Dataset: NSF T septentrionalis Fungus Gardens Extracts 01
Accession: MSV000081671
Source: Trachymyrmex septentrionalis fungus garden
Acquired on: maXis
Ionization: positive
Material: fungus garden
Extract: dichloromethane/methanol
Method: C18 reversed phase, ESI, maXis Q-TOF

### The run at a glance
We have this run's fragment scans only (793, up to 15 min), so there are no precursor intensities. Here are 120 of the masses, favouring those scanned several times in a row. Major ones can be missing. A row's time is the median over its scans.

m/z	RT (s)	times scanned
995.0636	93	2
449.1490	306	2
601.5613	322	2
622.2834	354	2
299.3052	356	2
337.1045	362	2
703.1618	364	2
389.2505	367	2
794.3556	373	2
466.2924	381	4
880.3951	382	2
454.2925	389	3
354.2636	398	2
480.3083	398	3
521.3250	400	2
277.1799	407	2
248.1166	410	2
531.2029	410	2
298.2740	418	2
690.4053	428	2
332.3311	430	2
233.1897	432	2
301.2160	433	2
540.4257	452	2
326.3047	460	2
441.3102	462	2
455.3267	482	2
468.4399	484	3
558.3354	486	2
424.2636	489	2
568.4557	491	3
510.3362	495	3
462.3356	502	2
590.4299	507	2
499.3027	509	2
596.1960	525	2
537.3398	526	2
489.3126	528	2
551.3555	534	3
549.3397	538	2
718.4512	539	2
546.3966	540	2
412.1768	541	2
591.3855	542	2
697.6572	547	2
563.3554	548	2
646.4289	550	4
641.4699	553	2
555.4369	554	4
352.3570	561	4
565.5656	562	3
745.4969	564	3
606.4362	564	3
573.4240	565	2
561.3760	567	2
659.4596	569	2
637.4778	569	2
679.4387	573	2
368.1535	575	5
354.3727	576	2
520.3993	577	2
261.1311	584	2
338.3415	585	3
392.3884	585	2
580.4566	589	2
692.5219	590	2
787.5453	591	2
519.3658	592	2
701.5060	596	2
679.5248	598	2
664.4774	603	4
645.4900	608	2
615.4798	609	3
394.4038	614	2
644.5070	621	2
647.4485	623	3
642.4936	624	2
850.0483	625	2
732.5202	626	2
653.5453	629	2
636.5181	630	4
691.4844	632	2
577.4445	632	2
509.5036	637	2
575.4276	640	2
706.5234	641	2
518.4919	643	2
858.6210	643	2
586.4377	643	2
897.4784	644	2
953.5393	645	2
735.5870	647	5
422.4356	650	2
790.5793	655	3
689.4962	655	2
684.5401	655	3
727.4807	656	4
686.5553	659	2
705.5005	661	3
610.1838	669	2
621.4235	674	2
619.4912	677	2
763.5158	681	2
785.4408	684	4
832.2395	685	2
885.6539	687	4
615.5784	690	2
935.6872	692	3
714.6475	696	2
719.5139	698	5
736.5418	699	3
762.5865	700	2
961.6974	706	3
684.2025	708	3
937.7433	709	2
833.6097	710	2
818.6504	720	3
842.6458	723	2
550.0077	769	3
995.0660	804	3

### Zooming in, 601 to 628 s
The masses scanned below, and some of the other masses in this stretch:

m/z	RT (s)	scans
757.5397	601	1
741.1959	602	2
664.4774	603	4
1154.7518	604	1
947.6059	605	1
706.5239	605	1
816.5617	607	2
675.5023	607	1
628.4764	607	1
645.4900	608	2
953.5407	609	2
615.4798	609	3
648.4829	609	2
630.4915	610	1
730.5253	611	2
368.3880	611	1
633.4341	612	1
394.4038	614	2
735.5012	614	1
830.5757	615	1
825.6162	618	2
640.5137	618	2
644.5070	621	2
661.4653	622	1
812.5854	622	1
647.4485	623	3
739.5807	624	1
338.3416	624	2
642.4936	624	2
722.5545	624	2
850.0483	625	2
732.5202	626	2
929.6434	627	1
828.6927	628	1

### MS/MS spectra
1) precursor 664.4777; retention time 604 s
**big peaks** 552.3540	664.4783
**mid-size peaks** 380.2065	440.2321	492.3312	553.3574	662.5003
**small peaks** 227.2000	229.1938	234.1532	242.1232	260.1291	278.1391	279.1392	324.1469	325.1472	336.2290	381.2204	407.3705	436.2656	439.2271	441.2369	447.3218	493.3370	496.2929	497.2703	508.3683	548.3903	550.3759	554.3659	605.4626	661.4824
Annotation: Candidate ion formulas, none certain: C38H66NO8+, score 0.49.

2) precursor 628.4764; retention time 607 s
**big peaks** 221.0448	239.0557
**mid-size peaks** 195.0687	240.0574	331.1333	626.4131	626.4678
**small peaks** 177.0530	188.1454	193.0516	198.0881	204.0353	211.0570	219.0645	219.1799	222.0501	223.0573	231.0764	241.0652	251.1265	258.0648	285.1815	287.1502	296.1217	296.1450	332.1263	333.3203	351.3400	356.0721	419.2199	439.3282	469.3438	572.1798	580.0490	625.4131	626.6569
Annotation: Tentative composition C35H66NO8+. A better scan would help confirm this. Estimated probability 0.69.
Assigned peaks:
  219.0645 = C12H11O4+
  221.0448 = C11H9O5+
  239.0557 = C11H11O6+
  251.1265 = C14H19O4+

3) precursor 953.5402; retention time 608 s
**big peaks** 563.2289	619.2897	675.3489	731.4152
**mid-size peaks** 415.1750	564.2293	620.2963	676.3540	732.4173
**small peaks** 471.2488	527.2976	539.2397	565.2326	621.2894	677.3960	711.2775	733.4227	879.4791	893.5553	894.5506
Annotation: Tentative composition C56H74N4NaO8+. This ion alone may not settle the call. Estimated probability 0.58.
Assigned peaks:
  711.2775 = C40H40N4NaO7+
  732.4173 = C40H59N3NaO8+

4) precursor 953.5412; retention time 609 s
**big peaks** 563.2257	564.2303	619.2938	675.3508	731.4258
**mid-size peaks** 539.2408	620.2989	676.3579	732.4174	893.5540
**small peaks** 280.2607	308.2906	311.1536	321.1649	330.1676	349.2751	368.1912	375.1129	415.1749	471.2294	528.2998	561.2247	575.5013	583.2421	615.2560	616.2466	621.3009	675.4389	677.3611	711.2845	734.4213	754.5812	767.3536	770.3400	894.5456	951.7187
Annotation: Tentative composition C56H74N4NaO8+. This ion alone may not settle the call. Estimated probability 0.56.
Assigned peaks:
  280.2607 = C16H35NNaO+
  311.1536 = C22H19N2+
  330.1676 = C17H25NNaO4+
  349.2751 = C22H37O3+
  615.2560 = C35H36N4NaO5+
  616.2466 = C37H34N3O6+
  732.4174 = C40H59N3NaO8+
  767.3536 = C47H52NaO8+
  770.3400 = C44H49N3NaO8+

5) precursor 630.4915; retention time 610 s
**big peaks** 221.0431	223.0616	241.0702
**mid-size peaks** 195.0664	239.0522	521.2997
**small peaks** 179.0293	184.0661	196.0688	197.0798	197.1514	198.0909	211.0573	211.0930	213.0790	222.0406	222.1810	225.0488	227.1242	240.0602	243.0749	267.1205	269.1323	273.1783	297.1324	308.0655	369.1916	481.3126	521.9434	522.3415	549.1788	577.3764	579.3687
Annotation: Tentative composition C35H68NO8+. A better scan would help confirm this.

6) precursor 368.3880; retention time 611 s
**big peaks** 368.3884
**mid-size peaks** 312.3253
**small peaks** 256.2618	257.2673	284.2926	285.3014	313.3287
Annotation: C24H50NO+; most likely C24H49NO as [M+H]+. No structure assigned. Estimated probability 0.91. Likely class: Fatty Acyls. A better scan would help confirm this.
Assigned peaks:
  312.3253 = C20H42NO+ (C4H8 lost)
  368.3884 = C24H50NO+ precursor

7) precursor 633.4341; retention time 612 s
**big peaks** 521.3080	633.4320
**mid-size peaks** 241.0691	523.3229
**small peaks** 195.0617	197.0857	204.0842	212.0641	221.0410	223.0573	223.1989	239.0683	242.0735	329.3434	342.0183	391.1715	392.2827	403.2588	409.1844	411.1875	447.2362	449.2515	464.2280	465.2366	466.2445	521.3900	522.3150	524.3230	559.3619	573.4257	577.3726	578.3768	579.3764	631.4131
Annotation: Tentative composition C35H62NaO8+. Estimated probability 0.62.
Assigned peaks:
  195.0617 = C8H12NaO4+
  221.0410 = C9H10NaO5+
  223.0573 = C9H12NaO5+
  241.0691 = C9H14NaO6+
  391.1715 = C19H28NaO7+
  409.1844 = C19H30NaO8+
  447.2362 = C23H36NaO7+
  449.2515 = C23H38NaO7+
  521.3080 = C27H46NaO8+
  522.3150 = C27H47NaO8+•
  523.3229 = C27H48NaO8+
  559.3619 = C31H52NaO7+ (C4H10O lost)
  633.4320 = C35H62NaO8+ precursor

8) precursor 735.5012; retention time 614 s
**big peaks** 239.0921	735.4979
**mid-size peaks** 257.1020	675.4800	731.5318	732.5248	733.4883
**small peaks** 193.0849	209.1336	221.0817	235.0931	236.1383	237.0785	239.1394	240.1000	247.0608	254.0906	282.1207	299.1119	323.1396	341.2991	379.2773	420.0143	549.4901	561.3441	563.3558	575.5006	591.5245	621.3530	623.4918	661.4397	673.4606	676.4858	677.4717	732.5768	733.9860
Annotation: Tentative composition C40H72NaO10+. A better scan would help confirm this. Estimated probability 0.78.
Assigned peaks:
  193.0849 = C11H13O3+
  221.0817 = C12H13O4+
  235.0931 = C11H16NaO4+
  239.0921 = C12H15O5+
  239.1394 = C15H20NaO+
  240.1000 = C12H16O5+•
  247.0608 = C13H11O5+
  257.1020 = C12H17O6+
  299.1119 = C14H19O7+
  563.3558 = C30H52NaO8+
  675.4800 = C38H68NaO8+ (C2H4O2 lost)
  735.4979 = C40H72NaO10+ precursor

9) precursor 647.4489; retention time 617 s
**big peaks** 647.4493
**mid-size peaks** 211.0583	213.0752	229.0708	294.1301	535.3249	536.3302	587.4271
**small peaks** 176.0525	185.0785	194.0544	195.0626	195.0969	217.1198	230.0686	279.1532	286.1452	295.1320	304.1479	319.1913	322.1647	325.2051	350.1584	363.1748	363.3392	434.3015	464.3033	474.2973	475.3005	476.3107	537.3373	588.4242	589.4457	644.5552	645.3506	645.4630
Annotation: Tentative composition C36H64NaO8+. A better scan would help confirm this. Estimated probability 0.76.
Assigned peaks:
  185.0785 = C7H14NaO4+
  195.0626 = C8H12NaO4+
  211.0583 = C8H12NaO5+
  213.0752 = C10H13O5+
  217.1198 = C12H18NaO2+
  229.0708 = C10H13O6+
  319.1913 = C19H27O4+
  475.3005 = C26H44NaO6+
  476.3107 = C26H45NaO6+•
  535.3249 = C28H48NaO8+
  536.3302 = C28H49NaO8+•
  537.3373 = C28H50NaO8+
  587.4271 = C34H60NaO6+ (C2H4O2 lost)
  647.4493 = C36H64NaO8+ precursor

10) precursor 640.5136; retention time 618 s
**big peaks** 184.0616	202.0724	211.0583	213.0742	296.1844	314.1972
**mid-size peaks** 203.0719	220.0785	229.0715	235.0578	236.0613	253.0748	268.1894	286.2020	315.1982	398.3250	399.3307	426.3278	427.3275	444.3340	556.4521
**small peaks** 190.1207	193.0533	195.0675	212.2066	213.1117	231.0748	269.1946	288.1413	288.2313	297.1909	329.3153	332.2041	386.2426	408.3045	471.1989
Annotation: C37H70NO7+; most likely C37H69NO7 as [M+H]+. No structure assigned.

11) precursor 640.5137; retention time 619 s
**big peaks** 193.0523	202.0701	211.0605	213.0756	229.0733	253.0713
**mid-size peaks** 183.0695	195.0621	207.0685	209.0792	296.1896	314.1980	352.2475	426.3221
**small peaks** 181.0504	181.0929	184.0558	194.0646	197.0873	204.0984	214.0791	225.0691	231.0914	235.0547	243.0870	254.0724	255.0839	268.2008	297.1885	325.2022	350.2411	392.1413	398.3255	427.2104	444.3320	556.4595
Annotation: Tentative composition C37H70NO7+. A better scan would help confirm this. Estimated probability 0.83.
Assigned peaks:
  202.0701 = C8H12NO5+
  211.0605 = C10H11O5+
  213.0756 = C10H13O5+
  243.0870 = C11H15O6+
  253.0713 = C12H13O6+
  325.2022 = C18H29O5+
  352.2475 = C20H34NO4+
  398.3255 = C23H44NO4+
  426.3221 = C24H44NO5+
  444.3320 = C24H46NO6+

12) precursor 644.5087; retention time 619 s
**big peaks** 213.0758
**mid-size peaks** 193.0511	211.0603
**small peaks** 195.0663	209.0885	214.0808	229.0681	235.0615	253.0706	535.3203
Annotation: Tentative composition C36H70NO8+. A better scan would help confirm this. Estimated probability 0.69.
Assigned peaks:
  211.0603 = C10H11O5+
  213.0758 = C10H13O5+
  253.0706 = C12H13O6+

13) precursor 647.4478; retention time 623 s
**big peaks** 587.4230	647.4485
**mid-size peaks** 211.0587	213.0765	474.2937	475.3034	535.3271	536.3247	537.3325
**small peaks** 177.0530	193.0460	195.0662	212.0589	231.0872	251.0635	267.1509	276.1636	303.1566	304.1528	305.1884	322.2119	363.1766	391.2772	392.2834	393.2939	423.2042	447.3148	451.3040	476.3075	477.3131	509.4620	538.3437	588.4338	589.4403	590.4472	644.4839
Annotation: Tentative composition C36H64NaO8+. A better scan would help confirm this.

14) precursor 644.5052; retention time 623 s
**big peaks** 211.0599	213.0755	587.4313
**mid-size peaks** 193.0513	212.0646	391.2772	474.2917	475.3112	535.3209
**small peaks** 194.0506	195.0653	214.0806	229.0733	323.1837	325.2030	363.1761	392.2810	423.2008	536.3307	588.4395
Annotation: A weak lead: HexCer 30:1;O2, C36H69NO8, [M+H]+. A better scan would help confirm this. Estimated probability 0.53.
Assigned peaks:
  195.0653 = C10H11O4+
  211.0599 = C10H11O5+
  213.0755 = C10H13O5+

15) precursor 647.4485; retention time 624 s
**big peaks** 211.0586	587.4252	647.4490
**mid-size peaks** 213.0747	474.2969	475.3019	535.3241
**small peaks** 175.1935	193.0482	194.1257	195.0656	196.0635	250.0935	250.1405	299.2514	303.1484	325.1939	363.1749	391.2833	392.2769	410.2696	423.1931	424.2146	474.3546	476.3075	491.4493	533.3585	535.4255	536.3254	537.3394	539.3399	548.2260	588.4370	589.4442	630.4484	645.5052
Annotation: C36H64NaO8+; most likely C36H64O8 as [M+Na]+. No structure assigned. A better scan would help confirm this. Estimated probability 0.81.
Assigned peaks:
  195.0656 = C10H11O4+
  213.0747 = C10H13O5+
  474.2969 = C26H43NaO6+•
  475.3019 = C26H44NaO6+
  535.3241 = C28H48NaO8+
  587.4252 = C34H60NaO6+ (C2H4O2 lost)
  647.4490 = C36H64NaO8+ precursor

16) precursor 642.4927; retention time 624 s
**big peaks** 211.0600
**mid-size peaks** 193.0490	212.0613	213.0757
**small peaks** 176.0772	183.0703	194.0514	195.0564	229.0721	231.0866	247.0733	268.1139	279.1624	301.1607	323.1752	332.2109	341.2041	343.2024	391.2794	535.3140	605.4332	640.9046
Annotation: Appears at about the same time as scan 15, and together they fit one molecule, C36H64O8, as [M+Na]+ there and [M+NH4]+ here. So this ion is probably C36H68NO8+.
Assigned peaks:
  193.0490 = C10H9O4+
  211.0600 = C10H11O5+
  213.0757 = C10H13O5+
  231.0866 = C10H15O6+

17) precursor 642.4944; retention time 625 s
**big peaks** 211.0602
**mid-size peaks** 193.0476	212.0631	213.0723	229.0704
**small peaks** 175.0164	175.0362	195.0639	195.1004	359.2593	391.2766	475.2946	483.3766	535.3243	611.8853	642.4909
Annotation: Elutes with scan 15, and together they fit one molecule, C36H64O8, as [M+Na]+ there and [M+NH4]+ here. The ion is then C36H68NO8+.
Assigned peaks:
  211.0602 = C10H11O5+
  229.0704 = C10H13O6+
  642.4909 = C36H68NO8+ precursor

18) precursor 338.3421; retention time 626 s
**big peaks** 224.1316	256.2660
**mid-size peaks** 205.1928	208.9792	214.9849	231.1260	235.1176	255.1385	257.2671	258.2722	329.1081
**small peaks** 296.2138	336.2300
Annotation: The ion is C22H44NO+. A better scan would help confirm this. Some main peaks are unassigned, so the spectrum may be mixed.

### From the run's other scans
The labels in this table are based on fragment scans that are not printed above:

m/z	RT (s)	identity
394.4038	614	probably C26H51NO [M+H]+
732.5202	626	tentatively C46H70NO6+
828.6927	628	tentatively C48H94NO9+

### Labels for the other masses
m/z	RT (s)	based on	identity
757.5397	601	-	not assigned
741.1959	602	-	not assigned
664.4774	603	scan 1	not assigned
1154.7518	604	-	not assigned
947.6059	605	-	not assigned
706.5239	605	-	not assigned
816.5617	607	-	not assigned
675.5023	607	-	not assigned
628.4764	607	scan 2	tentatively C35H66NO8+
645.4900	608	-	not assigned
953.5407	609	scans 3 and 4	tentatively C56H74N4NaO8+
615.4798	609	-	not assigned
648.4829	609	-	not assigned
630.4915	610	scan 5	tentatively C35H68NO8+
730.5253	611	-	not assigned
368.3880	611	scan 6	probably C24H49NO [M+H]+
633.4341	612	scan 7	tentatively C35H62NaO8+
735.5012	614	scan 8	tentatively C40H72NaO10+
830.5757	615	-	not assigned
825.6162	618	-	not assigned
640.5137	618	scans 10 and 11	probably C37H69NO7 [M+H]+
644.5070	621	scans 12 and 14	tentatively HexCer 30:1;O2, C36H69NO8 [M+H]+
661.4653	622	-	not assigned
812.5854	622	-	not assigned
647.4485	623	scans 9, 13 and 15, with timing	probably [M+Na]+ of the molecule that gives 642.4936 (C36H64O8)
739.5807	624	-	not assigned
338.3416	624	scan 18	probably C22H44NO+ (the spectrum may be mixed)
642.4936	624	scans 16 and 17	probably C36H64O8 [M+NH4]+
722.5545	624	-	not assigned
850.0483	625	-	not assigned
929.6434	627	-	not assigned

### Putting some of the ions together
- At 624 s, 2 masses probably come from one molecule, C36H64O8: 642.4936 [M+NH4]+ and 647.4485 [M+Na]+.